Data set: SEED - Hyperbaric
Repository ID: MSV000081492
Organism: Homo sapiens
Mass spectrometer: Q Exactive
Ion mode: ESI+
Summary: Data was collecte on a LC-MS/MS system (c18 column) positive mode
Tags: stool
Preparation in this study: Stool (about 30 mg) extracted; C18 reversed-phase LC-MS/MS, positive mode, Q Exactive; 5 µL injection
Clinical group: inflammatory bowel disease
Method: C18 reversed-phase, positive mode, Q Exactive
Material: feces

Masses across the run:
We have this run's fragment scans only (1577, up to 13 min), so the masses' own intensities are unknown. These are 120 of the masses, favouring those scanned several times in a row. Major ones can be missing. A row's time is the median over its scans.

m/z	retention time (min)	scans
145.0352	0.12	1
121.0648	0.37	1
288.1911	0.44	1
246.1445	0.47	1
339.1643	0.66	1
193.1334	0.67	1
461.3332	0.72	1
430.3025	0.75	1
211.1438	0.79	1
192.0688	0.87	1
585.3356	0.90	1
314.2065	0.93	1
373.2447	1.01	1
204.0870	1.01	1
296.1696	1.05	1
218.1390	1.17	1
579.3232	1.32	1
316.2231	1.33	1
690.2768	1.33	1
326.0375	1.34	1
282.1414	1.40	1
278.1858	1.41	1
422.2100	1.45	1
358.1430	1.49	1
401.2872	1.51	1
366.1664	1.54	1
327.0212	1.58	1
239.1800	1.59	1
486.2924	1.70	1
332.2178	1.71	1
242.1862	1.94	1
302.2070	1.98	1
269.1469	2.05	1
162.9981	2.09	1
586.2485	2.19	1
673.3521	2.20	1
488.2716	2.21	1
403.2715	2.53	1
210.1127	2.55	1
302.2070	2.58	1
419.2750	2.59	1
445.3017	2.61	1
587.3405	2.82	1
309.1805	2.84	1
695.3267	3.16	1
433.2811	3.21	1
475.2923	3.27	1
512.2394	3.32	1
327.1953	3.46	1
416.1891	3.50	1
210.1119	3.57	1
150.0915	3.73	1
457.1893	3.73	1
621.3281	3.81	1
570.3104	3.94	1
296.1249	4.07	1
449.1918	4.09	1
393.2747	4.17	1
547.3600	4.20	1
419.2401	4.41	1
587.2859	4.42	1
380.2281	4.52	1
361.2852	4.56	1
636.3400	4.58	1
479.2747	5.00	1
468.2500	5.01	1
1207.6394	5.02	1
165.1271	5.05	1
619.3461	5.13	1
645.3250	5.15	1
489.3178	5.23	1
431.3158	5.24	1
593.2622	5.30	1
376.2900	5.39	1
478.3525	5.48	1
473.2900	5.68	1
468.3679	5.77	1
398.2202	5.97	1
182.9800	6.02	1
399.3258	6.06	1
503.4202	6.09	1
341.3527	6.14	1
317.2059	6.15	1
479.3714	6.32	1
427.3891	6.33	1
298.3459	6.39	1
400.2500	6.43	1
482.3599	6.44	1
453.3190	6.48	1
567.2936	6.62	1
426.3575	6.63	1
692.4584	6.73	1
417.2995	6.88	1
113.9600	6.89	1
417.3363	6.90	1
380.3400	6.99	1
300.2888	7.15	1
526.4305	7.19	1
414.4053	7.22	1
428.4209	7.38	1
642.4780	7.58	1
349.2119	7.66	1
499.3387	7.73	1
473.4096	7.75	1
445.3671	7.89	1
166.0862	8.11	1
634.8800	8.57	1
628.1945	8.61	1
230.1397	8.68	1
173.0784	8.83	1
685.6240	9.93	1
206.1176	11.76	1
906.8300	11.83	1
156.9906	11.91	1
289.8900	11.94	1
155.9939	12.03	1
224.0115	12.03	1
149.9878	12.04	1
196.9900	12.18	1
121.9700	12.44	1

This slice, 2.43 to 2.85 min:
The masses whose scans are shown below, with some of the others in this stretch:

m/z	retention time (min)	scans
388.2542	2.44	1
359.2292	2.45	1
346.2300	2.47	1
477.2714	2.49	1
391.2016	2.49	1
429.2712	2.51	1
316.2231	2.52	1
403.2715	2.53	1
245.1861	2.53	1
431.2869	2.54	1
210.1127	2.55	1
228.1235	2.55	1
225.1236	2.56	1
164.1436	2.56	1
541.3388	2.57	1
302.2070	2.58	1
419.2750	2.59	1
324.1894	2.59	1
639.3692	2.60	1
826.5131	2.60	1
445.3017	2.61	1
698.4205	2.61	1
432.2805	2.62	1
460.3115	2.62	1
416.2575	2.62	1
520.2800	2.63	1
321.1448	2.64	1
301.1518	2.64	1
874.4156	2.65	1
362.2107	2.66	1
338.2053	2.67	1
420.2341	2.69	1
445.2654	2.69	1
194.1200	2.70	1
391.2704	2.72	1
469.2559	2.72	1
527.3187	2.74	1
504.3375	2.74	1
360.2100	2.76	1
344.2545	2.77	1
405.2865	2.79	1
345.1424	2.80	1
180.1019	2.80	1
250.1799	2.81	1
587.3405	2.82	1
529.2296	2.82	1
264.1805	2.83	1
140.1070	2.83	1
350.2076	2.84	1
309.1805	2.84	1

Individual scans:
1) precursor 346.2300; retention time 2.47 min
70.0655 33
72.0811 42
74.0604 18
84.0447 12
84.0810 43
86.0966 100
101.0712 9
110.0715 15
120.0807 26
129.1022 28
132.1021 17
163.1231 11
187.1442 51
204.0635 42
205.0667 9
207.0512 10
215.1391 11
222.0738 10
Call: By mass alone: 163.1231 C10H15N2+, 132.1021 C6H14NO2+, 129.1022 C6H13N2O+, 120.0807 C8H10N+, 101.0712 C4H9N2O+, 86.0966 C5H12N+, 84.0810 C5H10N+, 84.0447 C4H6NO+, 74.0604 C3H8NO+, 72.0811 C4H10N+, 70.0655 C4H8N+. Possible markers: 120.0807 (phenylalanine immonium), 86.0966 (leucine or isoleucine immonium), 84.0810 (lysine or pipecolate immonium). Formula: undetermined. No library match.

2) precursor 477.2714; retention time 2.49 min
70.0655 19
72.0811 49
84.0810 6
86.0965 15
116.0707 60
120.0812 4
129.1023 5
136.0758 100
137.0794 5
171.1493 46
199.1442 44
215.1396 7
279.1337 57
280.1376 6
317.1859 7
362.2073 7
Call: Likely formula C24H36N4O6 ([M+H]+, ion C24H37N4O6+). Estimated probability 0.99. Likely class: Polypeptides.
Chance of each structure for C24H36N4O6 [M+H]+: CC(C)C(N)C(=O)NC(C(=O)NC(Cc1ccc(O)cc1)C(=O)N1CCCC1C(=O)O)C(C)C (in silico), p=0.19; none of these, p=0.81
Annotated peaks: 70.0655 = C4H8N+; 72.0811 = C4H10N+; 84.0810 = C5H10N+; 86.0965 = C5H12N+; 116.0707 = C5H10NO2+; 120.0812 = C8H10N+; 129.1023 = C6H13N2O+; 136.0758 = C8H10NO+; 171.1493 = C9H19N2O+; 199.1442 = C10H19N2O2+; 215.1396 = C10H19N2O3+; 279.1337 = C14H19N2O4+; 317.1859 = C18H25N2O3+; 362.2073 = C19H28N3O4+

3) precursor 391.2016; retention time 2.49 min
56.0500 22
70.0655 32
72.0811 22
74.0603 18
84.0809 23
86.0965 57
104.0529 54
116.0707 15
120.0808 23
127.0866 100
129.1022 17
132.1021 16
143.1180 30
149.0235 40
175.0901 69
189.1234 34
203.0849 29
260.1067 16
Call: Likely formula C16H30N4O5S ([M+H]+, ion C16H31N4O5S+). Estimated probability 0.90. Likely class: Polypeptides.
Annotated peaks: 56.0500 = C3H6N+; 70.0655 = C4H8N+; 72.0811 = C4H10N+; 74.0603 = C3H8NO+; 84.0809 = C5H10N+; 86.0965 = C5H12N+; 104.0529 = C4H10NS+; 116.0707 = C5H10NO2+; 120.0808 = C8H10N+; 127.0866 = C6H11N2O+; 129.1022 = C6H13N2O+; 132.1021 = C6H14NO2+; 143.1180 = C7H15N2O+; 149.0235 = C8H5O3+; 175.0901 = C7H15N2OS+; 189.1234 = C8H17N2O3+; 260.1067 = C10H18N3O3S+

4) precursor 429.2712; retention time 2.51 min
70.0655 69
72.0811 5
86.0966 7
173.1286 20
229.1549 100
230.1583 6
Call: Likely formula C20H36N4O6 ([M+H]+, ion C20H37N4O6+). Estimated probability 0.99.
Chance of each structure for C20H36N4O6 [M+H]+: CCC(C)C(NC(=O)C1CCCN1C(=O)C(NC(=O)C(N)C(C)O)C(C)C)C(=O)O (in silico), p=0.09; CC(C)CC(NC(=O)C1CCCN1C(=O)C(NC(=O)C(N)C(C)O)C(C)C)C(=O)O (in silico), p=0.03; none of these, p=0.88
Annotated peaks: 70.0655 = C4H8N+; 72.0811 = C4H10N+; 86.0966 = C5H12N+; 173.1286 = C8H17N2O2+; 229.1549 = C11H21N2O3+

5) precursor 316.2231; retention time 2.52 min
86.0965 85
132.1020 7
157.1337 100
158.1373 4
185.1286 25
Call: Likely formula C15H29N3O4 ([M+H]+, ion C15H30N3O4+). Estimated probability 1.00.
Chance of each structure for C15H29N3O4 [M+H]+: Ala-Ile-Ile, CCC(C)C(NC(=O)C(NC(=O)C(C)N)C(C)CC)C(=O)O, p=0.08; Ala-Ile-Leu, CCC(C)C(NC(=O)C(C)N)C(=O)NC(CC(C)C)C(=O)O, p=0.06; Ala-Leu-Ile, CCC(C)C(NC(=O)C(CC(C)C)NC(=O)C(C)N)C(=O)O, p=0.05; Ala-Leu-Leu, CC(C)CC(NC(=O)C(CC(C)C)NC(=O)C(C)N)C(=O)O, p=0.03; none of these, p=0.78
Annotated peaks: 86.0965 = C5H12N+; 132.1020 = C6H14NO2+; 157.1337 = C8H17N2O+; 185.1286 = C9H17N2O2+

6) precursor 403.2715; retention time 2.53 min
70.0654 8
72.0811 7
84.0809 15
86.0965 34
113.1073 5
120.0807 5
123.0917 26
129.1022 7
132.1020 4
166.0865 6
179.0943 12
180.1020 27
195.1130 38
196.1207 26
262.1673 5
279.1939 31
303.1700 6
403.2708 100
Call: By mass alone: 132.1020 C6H14NO2+, 129.1022 C6H13N2O+, 123.0917 C7H11N2+, 120.0807 C8H10N+, 113.1073 C6H13N2+, 86.0965 C5H12N+, 84.0809 C5H10N+, 72.0811 C4H10N+, 70.0654 C4H8N+. Possible markers: 86.0965 (leucine or isoleucine immonium), 84.0809 (lysine or pipecolate immonium), 70.0654 (proline immonium). Ranked ion formulas (unconfirmed): C22H35N4O3+ 0.46. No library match.

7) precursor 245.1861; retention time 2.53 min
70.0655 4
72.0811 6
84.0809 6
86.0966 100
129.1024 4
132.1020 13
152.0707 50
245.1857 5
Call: [M+H]+ of C12H24N2O3; probably H-Ile-Leu-OH, CCC(C)C(N)C(=O)NC(CC(C)C)C(=O)O or a near isomer. Estimated probability 0.75. Likely class: Carboxylic acids and derivatives.
Annotated peaks: 70.0655 = C4H8N+; 72.0811 = C4H10N+; 84.0809 = C5H10N+; 86.0966 = C5H12N+; 129.1024 = C6H13N2O+; 132.1020 = C6H14NO2+; 245.1857 = C12H25N2O3+ precursor

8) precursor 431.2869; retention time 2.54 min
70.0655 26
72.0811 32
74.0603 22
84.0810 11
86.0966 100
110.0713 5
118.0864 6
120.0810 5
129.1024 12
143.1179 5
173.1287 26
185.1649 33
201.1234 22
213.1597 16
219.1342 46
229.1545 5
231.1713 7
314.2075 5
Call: Likely formula C20H38N4O6 ([M+H]+, ion C20H39N4O6+). Estimated probability 0.97. Likely class: Polypeptides.
Annotated peaks: 70.0655 = C4H8N+; 72.0811 = C4H10N+; 74.0603 = C3H8NO+; 84.0810 = C5H10N+; 86.0966 = C5H12N+; 110.0713 = C5H8N3+; 118.0864 = C5H12NO2+; 120.0810 = C8H10N+; 129.1024 = C6H13N2O+; 143.1179 = C7H15N2O+; 173.1287 = C8H17N2O2+; 185.1649 = C10H21N2O+; 201.1234 = C9H17N2O3+; 213.1597 = C11H21N2O2+; 219.1342 = C9H19N2O4+; 229.1545 = C11H21N2O3+; 231.1713 = C11H23N2O3+; 314.2075 = C15H28N3O4+

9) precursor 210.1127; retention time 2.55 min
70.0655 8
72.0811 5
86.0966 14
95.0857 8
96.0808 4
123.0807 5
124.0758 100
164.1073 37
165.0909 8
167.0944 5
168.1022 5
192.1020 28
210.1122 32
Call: Ion formula C11H16NO3+; adduct and structure open. Estimated probability 1.00.
Annotated peaks: 70.0655 = C4H8N+; 72.0811 = C4H10N+; 86.0966 = C5H12N+; 95.0857 = C7H11+; 96.0808 = C6H10N+; 123.0807 = C8H11O+ (C3H5NO2 lost); 124.0758 = C7H10NO+ (C4H6O2 lost); 164.1073 = C10H14NO+ (CH2O2 lost); 165.0909 = C10H13O2+ (CH3NO lost); 168.1022 = C9H14NO2+ (C2H2O lost); 192.1020 = C11H14NO2+ (H2O lost); 210.1122 = C11H16NO3+ precursor

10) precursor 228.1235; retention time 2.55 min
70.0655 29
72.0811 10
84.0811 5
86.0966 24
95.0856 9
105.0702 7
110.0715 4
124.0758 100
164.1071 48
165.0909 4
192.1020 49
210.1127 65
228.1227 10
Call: Ion formula C11H18NO4+; adduct and structure open. Estimated probability 0.99.
Annotated peaks: 70.0655 = C4H8N+; 72.0811 = C4H10N+; 84.0811 = C5H10N+; 86.0966 = C5H12N+; 95.0856 = C7H11+; 105.0702 = C8H9+; 124.0758 = C7H10NO+; 164.1071 = C10H14NO+ (CH2O2 + H2O lost); 165.0909 = C10H13O2+ (CH5NO2 lost); 192.1020 = C11H14NO2+ (2 H2O lost); 210.1127 = C11H16NO3+ (H2O lost); 228.1227 = C11H18NO4+ precursor

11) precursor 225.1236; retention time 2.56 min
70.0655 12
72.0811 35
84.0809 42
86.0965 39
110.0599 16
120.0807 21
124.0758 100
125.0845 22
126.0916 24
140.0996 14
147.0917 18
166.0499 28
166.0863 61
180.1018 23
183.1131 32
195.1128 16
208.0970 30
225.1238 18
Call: Likely formula C11H16N2O3 ([M+H]+, ion C11H17N2O3+). Estimated probability 0.82.
Annotated peaks: 70.0655 = C4H8N+; 72.0811 = C4H10N+; 84.0809 = C5H10N+; 86.0965 = C5H12N+; 110.0599 = C6H8NO+; 120.0807 = C8H10N+; 124.0758 = C7H10NO+; 126.0916 = C7H12NO+ (C4H5NO2 lost); 147.0917 = C9H11N2+ (C2H6O3 lost); 166.0499 = C8H8NO3+ (C3H9N lost); 166.0863 = C9H12NO2+ (C2H5NO lost); 180.1018 = C10H14NO2+ (CH3NO lost); 183.1131 = C9H15N2O2+ (C2H2O lost); 195.1128 = C10H15N2O2+ (CH2O lost); 208.0970 = C11H14NO3+ (NH3 lost); 225.1238 = C11H17N2O3+ precursor

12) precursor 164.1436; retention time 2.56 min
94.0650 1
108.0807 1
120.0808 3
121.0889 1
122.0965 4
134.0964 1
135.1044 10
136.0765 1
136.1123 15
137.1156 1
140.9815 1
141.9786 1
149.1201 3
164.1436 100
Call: Likely formula C11H17N ([M+H]+, ion C11H18N+). Estimated probability 0.97.
Annotated peaks: 94.0650 = C6H8N+ (C5H10 lost); 108.0807 = C7H10N+ (C4H8 lost); 120.0808 = C8H10N+ (C3H8 lost); 122.0965 = C8H12N+ (C3H6 lost); 134.0964 = C9H12N+ (C2H6 lost); 135.1044 = C9H13N+•; 136.1123 = C9H14N+ (C2H4 lost); 149.1201 = C10H15N+•; 164.1436 = C11H18N+ precursor

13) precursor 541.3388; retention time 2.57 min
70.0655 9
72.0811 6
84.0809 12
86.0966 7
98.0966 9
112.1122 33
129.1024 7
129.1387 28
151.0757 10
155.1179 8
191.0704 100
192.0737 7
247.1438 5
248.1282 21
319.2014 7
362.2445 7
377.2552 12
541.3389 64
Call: Likely formula C30H44N4O5 ([M+H]+, ion C30H45N4O5+). Estimated probability 0.90.
Annotated peaks: 70.0655 = C4H8N+; 72.0811 = C4H10N+; 84.0809 = C5H10N+; 86.0966 = C5H12N+; 98.0966 = C6H12N+; 112.1122 = C7H14N+; 129.1024 = C6H13N2O+; 129.1387 = C7H17N2+; 151.0757 = C9H11O2+; 155.1179 = C8H15N2O+; 191.0704 = C11H11O3+; 247.1438 = C14H19N2O2+; 248.1282 = C14H18NO3+; 319.2014 = C18H27N2O3+; 362.2445 = C20H32N3O3+; 377.2552 = C20H33N4O3+; 541.3389 = C30H45N4O5+ precursor

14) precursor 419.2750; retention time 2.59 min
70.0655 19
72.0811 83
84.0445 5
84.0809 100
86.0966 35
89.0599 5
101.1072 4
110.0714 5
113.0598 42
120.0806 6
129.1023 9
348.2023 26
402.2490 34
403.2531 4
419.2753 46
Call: Ion formula probably C20H39N2O7+. Estimated probability 0.80.
Annotated peaks: 70.0655 = C4H8N+; 72.0811 = C4H10N+; 84.0445 = C4H6NO+; 84.0809 = C5H10N+; 86.0966 = C5H12N+; 89.0599 = C4H9O2+; 101.1072 = C5H13N2+; 113.0598 = C6H9O2+; 120.0806 = C8H10N+; 129.1023 = C6H13N2O+; 348.2023 = C16H30NO7+ (C4H9N lost); 402.2490 = C20H36NO7+ (NH3 lost); 419.2753 = C20H39N2O7+ precursor

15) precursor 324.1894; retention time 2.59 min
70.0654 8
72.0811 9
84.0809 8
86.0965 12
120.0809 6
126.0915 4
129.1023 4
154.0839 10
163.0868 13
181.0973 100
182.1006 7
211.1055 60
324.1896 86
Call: Likely formula C14H27N3O4 ([M+Na]+, ion C14H27N3NaO4+). A better scan would help confirm this. Estimated probability 0.90.
Annotated peaks: 70.0654 = C4H8N+; 72.0811 = C4H10N+; 84.0809 = C5H10N+; 86.0965 = C5H12N+; 120.0809 = C8H10N+; 126.0915 = C7H12NO+; 129.1023 = C6H13N2O+; 154.0839 = C6H13NNaO2+; 163.0868 = C9H11N2O+; 181.0973 = C9H13N2O2+; 211.1055 = C8H16N2NaO3+; 324.1896 = C14H27N3NaO4+ precursor

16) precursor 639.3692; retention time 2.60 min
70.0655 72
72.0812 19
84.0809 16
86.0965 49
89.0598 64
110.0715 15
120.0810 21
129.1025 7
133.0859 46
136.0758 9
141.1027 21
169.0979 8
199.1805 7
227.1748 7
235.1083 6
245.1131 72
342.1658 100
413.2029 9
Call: Likely formula C30H50N6O9 ([M+H]+, ion C30H51N6O9+). Estimated probability 0.91. Likely class: Polypeptides.
Annotated peaks: 70.0655 = C4H8N+; 72.0812 = C4H10N+; 84.0809 = C5H10N+; 86.0965 = C5H12N+; 89.0598 = C4H9O2+; 110.0715 = C5H8N3+; 120.0810 = C8H10N+; 129.1025 = C6H13N2O+; 133.0859 = C6H13O3+; 136.0758 = C8H10NO+; 141.1027 = C7H13N2O+; 169.0979 = C8H13N2O2+; 199.1805 = C11H23N2O+; 227.1748 = C12H23N2O2+; 235.1083 = C12H15N2O3+; 245.1131 = C10H17N2O5+; 342.1658 = C15H24N3O6+; 413.2029 = C18H29N4O7+

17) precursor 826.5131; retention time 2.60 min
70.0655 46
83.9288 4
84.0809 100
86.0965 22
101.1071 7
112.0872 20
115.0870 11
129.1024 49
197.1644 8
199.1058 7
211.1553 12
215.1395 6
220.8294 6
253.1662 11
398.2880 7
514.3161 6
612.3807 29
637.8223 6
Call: By mass alone: 129.1024 C6H13N2O+, 115.0870 C5H11N2O+, 112.0872 C5H10N3+, 101.1071 C5H13N2+, 86.0965 C5H12N+, 84.0809 C5H10N+, 70.0655 C4H8N+. Possible markers: 86.0965 (leucine or isoleucine immonium), 84.0809 (lysine or pipecolate immonium), 70.0655 (proline immonium). Formula: undetermined. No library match.

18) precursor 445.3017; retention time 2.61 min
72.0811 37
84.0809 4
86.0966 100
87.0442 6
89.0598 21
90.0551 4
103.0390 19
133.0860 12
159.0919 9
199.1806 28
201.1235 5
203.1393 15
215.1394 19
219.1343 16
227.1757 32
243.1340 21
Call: Likely formula C21H40N4O6 ([M+H]+, ion C21H41N4O6+). Estimated probability 0.97.
Annotated peaks: 72.0811 = C4H10N+; 84.0809 = C5H10N+; 86.0966 = C5H12N+; 87.0442 = C4H7O2+; 90.0551 = C3H8NO2+; 103.0390 = C4H7O3+; 159.0919 = C10H11N2+; 199.1806 = C11H23N2O+; 201.1235 = C9H17N2O3+; 203.1393 = C9H19N2O3+; 215.1394 = C10H19N2O3+; 219.1343 = C9H19N2O4+; 227.1757 = C12H23N2O2+; 243.1340 = C11H19N2O4+

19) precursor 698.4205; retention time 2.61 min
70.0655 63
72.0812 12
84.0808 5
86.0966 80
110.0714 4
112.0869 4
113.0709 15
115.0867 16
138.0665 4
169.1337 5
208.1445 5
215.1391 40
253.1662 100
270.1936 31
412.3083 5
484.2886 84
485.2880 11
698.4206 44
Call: Likely formula C31H55N9O9 ([M+H]+, ion C31H56N9O9+). Estimated probability 0.98. Likely class: Polypeptides.
Annotated peaks: 70.0655 = C4H8N+; 72.0812 = C4H10N+; 84.0808 = C5H10N+; 86.0966 = C5H12N+; 110.0714 = C5H8N3+; 112.0869 = C5H10N3+; 113.0709 = C5H9N2O+; 115.0867 = C5H11N2O+; 138.0665 = C6H8N3O+; 169.1337 = C9H17N2O+; 208.1445 = C11H18N3O+; 215.1391 = C10H19N2O3+; 253.1662 = C12H21N4O2+; 698.4206 = C31H56N9O9+ precursor

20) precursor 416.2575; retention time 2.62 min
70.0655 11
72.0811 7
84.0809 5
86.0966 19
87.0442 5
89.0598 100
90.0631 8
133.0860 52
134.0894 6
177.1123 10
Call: By mass alone: 133.0860 C6H13O3+, 89.0598 C4H9O2+, 87.0442 C4H7O2+, 86.0966 C5H12N+, 84.0809 C5H10N+, 72.0811 C4H10N+, 70.0655 C4H8N+. Possible markers: 133.0860 (polyethylene glycol unit), 89.0598 (polyethylene glycol unit), 86.0966 (leucine or isoleucine immonium). Ranked ion formulas (unconfirmed): C20H38N3O4S+ 0.21. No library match.

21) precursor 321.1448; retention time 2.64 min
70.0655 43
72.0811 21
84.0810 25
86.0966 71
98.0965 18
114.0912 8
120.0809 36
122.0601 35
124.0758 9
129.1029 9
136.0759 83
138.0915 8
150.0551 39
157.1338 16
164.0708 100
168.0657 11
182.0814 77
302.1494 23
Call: Ion formula probably C16H21N2O5+. The call may need more than this one scan. Estimated probability 0.60.
Annotated peaks: 70.0655 = C4H8N+; 72.0811 = C4H10N+; 84.0810 = C5H10N+; 86.0966 = C5H12N+; 98.0965 = C6H12N+; 114.0912 = C6H12NO+; 120.0809 = C8H10N+; 122.0601 = C7H8NO+; 124.0758 = C7H10NO+; 129.1029 = C6H13N2O+; 136.0759 = C8H10NO+; 138.0915 = C8H12NO+; 150.0551 = C8H8NO2+; 157.1338 = C8H17N2O+; 164.0708 = C9H10NO2+; 168.0657 = C8H10NO3+; 182.0814 = C9H12NO3+

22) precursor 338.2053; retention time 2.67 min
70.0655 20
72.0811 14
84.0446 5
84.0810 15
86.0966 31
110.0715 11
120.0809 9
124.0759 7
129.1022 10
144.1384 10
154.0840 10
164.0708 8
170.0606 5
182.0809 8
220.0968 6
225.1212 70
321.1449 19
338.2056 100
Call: Likely formula C15H29N3O4 ([M+Na]+, ion C15H29N3NaO4+). Estimated probability 0.94.
Annotated peaks: 70.0655 = C4H8N+; 72.0811 = C4H10N+; 84.0446 = C4H6NO+; 84.0810 = C5H10N+; 86.0966 = C5H12N+; 110.0715 = C5H8N3+; 120.0809 = C8H10N+; 124.0759 = C7H10NO+; 129.1022 = C6H13N2O+; 144.1384 = C8H18NO+; 154.0840 = C6H13NNaO2+; 164.0708 = C9H10NO2+; 170.0606 = C11H8NO+; 182.0809 = C9H12NO3+; 225.1212 = C9H18N2NaO3+; 338.2056 = C15H29N3NaO4+ precursor

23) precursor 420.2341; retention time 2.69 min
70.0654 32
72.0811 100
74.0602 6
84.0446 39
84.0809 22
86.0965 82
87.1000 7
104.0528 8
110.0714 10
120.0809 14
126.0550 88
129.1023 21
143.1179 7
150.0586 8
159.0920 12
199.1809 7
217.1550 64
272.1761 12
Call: Ion formula probably C18H34N3O8+. Estimated probability 0.52.
Annotated peaks: 70.0654 = C4H8N+; 72.0811 = C4H10N+; 74.0602 = C3H8NO+; 84.0446 = C4H6NO+; 84.0809 = C5H10N+; 86.0965 = C5H12N+; 110.0714 = C5H8N3+; 120.0809 = C8H10N+; 126.0550 = C6H8NO2+; 129.1023 = C6H13N2O+; 143.1179 = C7H15N2O+; 159.0920 = C10H11N2+; 199.1809 = C11H23N2O+; 217.1550 = C10H21N2O3+; 272.1761 = C16H22N3O+

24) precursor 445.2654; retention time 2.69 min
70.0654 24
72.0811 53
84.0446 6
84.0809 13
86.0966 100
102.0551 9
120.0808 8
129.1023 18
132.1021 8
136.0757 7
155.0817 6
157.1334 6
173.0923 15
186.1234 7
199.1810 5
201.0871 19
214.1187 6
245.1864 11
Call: Likely formula C20H36N4O7 ([M+H]+, ion C20H37N4O7+). Estimated probability 0.90.
Chance of each structure for C20H36N4O7 [M+H]+: CCC(C)C(NC(=O)C(C)NC(=O)C(CCC(=O)O)NC(=O)C(N)CC(C)C)C(=O)O (in silico), p=0.10; none of these, p=0.90
Annotated peaks: 70.0654 = C4H8N+; 72.0811 = C4H10N+; 84.0446 = C4H6NO+; 84.0809 = C5H10N+; 86.0966 = C5H12N+; 102.0551 = C4H8NO2+; 120.0808 = C8H10N+; 129.1023 = C6H13N2O+; 132.1021 = C6H14NO2+; 136.0757 = C8H10NO+; 155.0817 = C7H11N2O2+; 157.1334 = C8H17N2O+; 173.0923 = C7H13N2O3+; 186.1234 = C8H16N3O2+; 199.1810 = C11H23N2O+; 201.0871 = C8H13N2O4+; 214.1187 = C9H16N3O3+; 245.1864 = C12H25N2O3+

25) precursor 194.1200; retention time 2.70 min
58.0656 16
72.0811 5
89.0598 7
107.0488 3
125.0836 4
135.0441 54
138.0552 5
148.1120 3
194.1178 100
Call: Likely formula C11H15NO2 ([M+H]+, ion C11H16NO2+). Estimated probability 0.81.
Chance of each structure for C11H15NO2 [M+H]+: Butyl 4-aminobenzoate, CCCCOC(=O)c1ccc(N)cc1, p=0.20; pentyl pyridine-4-carboxylate, CCCCCOC(=O)c1ccncc1, p=0.04; none of these, p=0.76
Annotated peaks: 58.0656 = C3H8N+; 72.0811 = C4H10N+; 107.0488 = C7H7O+ (C4H9NO lost); 135.0441 = C8H7O2+ (C3H9N lost); 138.0552 = C7H8NO2+ (C4H8 lost); 148.1120 = C10H14N+ (CH2O2 lost); 194.1178 = C11H16NO2+ precursor

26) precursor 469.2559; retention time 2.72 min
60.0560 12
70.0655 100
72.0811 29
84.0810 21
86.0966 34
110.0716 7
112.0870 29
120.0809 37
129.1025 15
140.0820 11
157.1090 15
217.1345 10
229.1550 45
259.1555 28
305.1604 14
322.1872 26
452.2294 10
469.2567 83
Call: [M+H]+ of C24H32N6O4; a weak lead is Arg-Phe-Phe, NC(N)=NCCCC(N)C(=O)NC(Cc1ccccc1)C(=O)NC(Cc1ccccc1)C(=O)O or something close to it. Estimated probability 0.55. Likely class: Polypeptides.
Annotated peaks: 70.0655 = C4H8N+; 72.0811 = C4H10N+; 84.0810 = C5H10N+; 86.0966 = C5H12N+; 110.0716 = C5H8N3+; 112.0870 = C5H10N3+; 120.0809 = C8H10N+; 129.1025 = C6H13N2O+; 140.0820 = C6H10N3O+; 157.1090 = C6H13N4O+; 217.1345 = C13H17N2O+; 229.1550 = C11H21N2O3+; 259.1555 = C14H19N4O+; 305.1604 = C15H21N4O3+; 322.1872 = C15H24N5O3+; 452.2294 = C24H30N5O4+ (NH3 lost); 469.2567 = C24H33N6O4+ precursor

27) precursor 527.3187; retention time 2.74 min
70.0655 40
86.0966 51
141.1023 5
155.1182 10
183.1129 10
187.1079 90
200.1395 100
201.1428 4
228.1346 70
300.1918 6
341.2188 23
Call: Likely formula C24H42N6O7 ([M+H]+, ion C24H43N6O7+). Estimated probability 0.96. Likely class: Polypeptides.
Annotated peaks: 70.0655 = C4H8N+; 86.0966 = C5H12N+; 141.1023 = C7H13N2O+; 155.1182 = C8H15N2O+; 183.1129 = C9H15N2O2+; 187.1079 = C8H15N2O3+; 200.1395 = C9H18N3O2+; 228.1346 = C10H18N3O3+; 300.1918 = C14H26N3O4+; 341.2188 = C16H29N4O4+

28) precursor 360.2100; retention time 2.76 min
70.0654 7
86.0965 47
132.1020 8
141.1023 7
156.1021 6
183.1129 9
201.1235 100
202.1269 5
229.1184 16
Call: By mass alone: 156.1021 C8H14NO2+, 141.1023 C7H13N2O+, 132.1020 C6H14NO2+, 86.0965 C5H12N+, 70.0654 C4H8N+. Possible markers: 86.0965 (leucine or isoleucine immonium). Formula: undetermined. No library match.

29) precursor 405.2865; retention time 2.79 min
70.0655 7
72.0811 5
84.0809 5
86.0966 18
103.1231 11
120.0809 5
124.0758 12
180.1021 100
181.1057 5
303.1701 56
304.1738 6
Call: Ion formula probably C22H37N4O3+. A better scan would help confirm this. Estimated probability 0.72.
Annotated peaks: 70.0655 = C4H8N+; 72.0811 = C4H10N+; 84.0809 = C5H10N+; 86.0966 = C5H12N+; 103.1231 = C5H15N2+; 120.0809 = C8H10N+; 124.0758 = C7H10NO+; 180.1021 = C10H14NO2+; 303.1701 = C17H23N2O3+

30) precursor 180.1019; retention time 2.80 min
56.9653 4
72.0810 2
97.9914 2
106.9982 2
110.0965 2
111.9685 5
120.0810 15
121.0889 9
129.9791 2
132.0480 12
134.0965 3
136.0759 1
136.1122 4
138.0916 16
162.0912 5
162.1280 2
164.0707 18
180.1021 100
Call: Ion formula C10H14NO2+; adduct and structure open. Estimated probability 0.99.
Annotated peaks: 72.0810 = C4H10N+; 110.0965 = C7H12N+ (C3H2O2 lost); 120.0810 = C8H10N+ (C2H4O2 lost); 121.0889 = C8H11N+•; 134.0965 = C9H12N+ (CH2O2 lost); 136.0759 = C8H10NO+ (C2H4O lost); 136.1122 = C9H14N+ (CO2 lost); 138.0916 = C8H12NO+ (C2H2O lost); 162.0912 = C10H12NO+ (H2O lost); 164.0707 = C9H10NO2+ (CH4 lost); 180.1021 = C10H14NO2+ precursor

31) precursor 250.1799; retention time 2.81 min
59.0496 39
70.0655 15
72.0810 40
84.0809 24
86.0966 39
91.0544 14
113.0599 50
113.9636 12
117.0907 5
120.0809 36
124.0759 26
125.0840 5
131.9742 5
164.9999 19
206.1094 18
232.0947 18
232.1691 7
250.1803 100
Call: Likely formula C15H23NO2 ([M+H]+, ion C15H24NO2+). Estimated probability 0.70.
Annotated peaks: 59.0496 = C3H7O+; 70.0655 = C4H8N+; 72.0810 = C4H10N+; 84.0809 = C5H10N+; 86.0966 = C5H12N+; 91.0544 = C7H7+; 113.0599 = C6H9O2+; 117.0907 = C6H13O2+; 120.0809 = C8H10N+; 124.0759 = C7H10NO+; 232.1691 = C15H22NO+ (H2O lost); 250.1803 = C15H24NO2+ precursor

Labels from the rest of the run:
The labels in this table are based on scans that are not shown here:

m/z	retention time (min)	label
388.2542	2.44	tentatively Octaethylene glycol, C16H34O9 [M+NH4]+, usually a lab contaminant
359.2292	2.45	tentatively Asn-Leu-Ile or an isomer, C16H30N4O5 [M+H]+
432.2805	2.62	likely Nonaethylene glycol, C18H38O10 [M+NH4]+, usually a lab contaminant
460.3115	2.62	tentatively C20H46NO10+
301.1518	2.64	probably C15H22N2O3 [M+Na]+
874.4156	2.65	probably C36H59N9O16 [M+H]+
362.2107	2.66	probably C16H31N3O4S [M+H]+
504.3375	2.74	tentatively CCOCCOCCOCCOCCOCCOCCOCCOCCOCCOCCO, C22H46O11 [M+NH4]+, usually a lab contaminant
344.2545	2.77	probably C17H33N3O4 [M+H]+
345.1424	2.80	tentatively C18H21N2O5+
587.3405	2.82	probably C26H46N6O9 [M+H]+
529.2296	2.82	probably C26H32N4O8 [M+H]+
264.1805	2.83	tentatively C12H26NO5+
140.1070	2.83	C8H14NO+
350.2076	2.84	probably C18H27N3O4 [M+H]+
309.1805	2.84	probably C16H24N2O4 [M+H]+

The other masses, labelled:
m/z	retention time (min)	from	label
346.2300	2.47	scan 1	unknown
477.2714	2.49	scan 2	probably C24H36N4O6 [M+H]+
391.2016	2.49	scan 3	probably C16H30N4O5S [M+H]+
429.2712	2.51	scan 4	probably C20H36N4O6 [M+H]+
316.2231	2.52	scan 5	probably C15H29N3O4 [M+H]+
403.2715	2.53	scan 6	unknown
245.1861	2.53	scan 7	likely H-Ile-Leu-OH or an isomer, C12H24N2O3 [M+H]+
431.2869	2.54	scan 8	probably C20H38N4O6 [M+H]+
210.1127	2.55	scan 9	C11H16NO3+
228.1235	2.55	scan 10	C11H18NO4+
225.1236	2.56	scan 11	probably C11H16N2O3 [M+H]+
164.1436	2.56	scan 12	probably C11H17N [M+H]+
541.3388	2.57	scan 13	probably C30H44N4O5 [M+H]+
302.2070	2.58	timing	probably [M+H]+ of the molecule that gives 324.1894 (C14H27N3O4)
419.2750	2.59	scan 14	tentatively C20H39N2O7+
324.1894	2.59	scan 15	probably C14H27N3O4 [M+Na]+
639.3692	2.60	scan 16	probably C30H50N6O9 [M+H]+
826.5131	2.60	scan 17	unknown
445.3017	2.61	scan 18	probably C21H40N4O6 [M+H]+
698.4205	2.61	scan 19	probably C31H55N9O9 [M+H]+
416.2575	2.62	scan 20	unknown
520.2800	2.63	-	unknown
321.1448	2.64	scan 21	tentatively C16H21N2O5+
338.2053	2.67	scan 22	probably C15H29N3O4 [M+Na]+
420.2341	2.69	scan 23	tentatively C18H34N3O8+
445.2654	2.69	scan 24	probably C20H36N4O7 [M+H]+
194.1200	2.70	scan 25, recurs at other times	probably C11H15NO2 [M+H]+ (perhaps background, or a peak's tail)
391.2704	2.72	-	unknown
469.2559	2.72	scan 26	tentatively Arg-Phe-Phe or an isomer, C24H32N6O4 [M+H]+
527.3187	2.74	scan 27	probably C24H42N6O7 [M+H]+
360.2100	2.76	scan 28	unknown
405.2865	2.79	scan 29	tentatively C22H37N4O3+
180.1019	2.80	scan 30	C10H14NO2+
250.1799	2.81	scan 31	probably C15H23NO2 [M+H]+

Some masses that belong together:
- At 2.59 min, 2 masses probably come from one molecule, C14H27N3O4: 324.1894 [M+Na]+ and 302.2070 [M+H]+.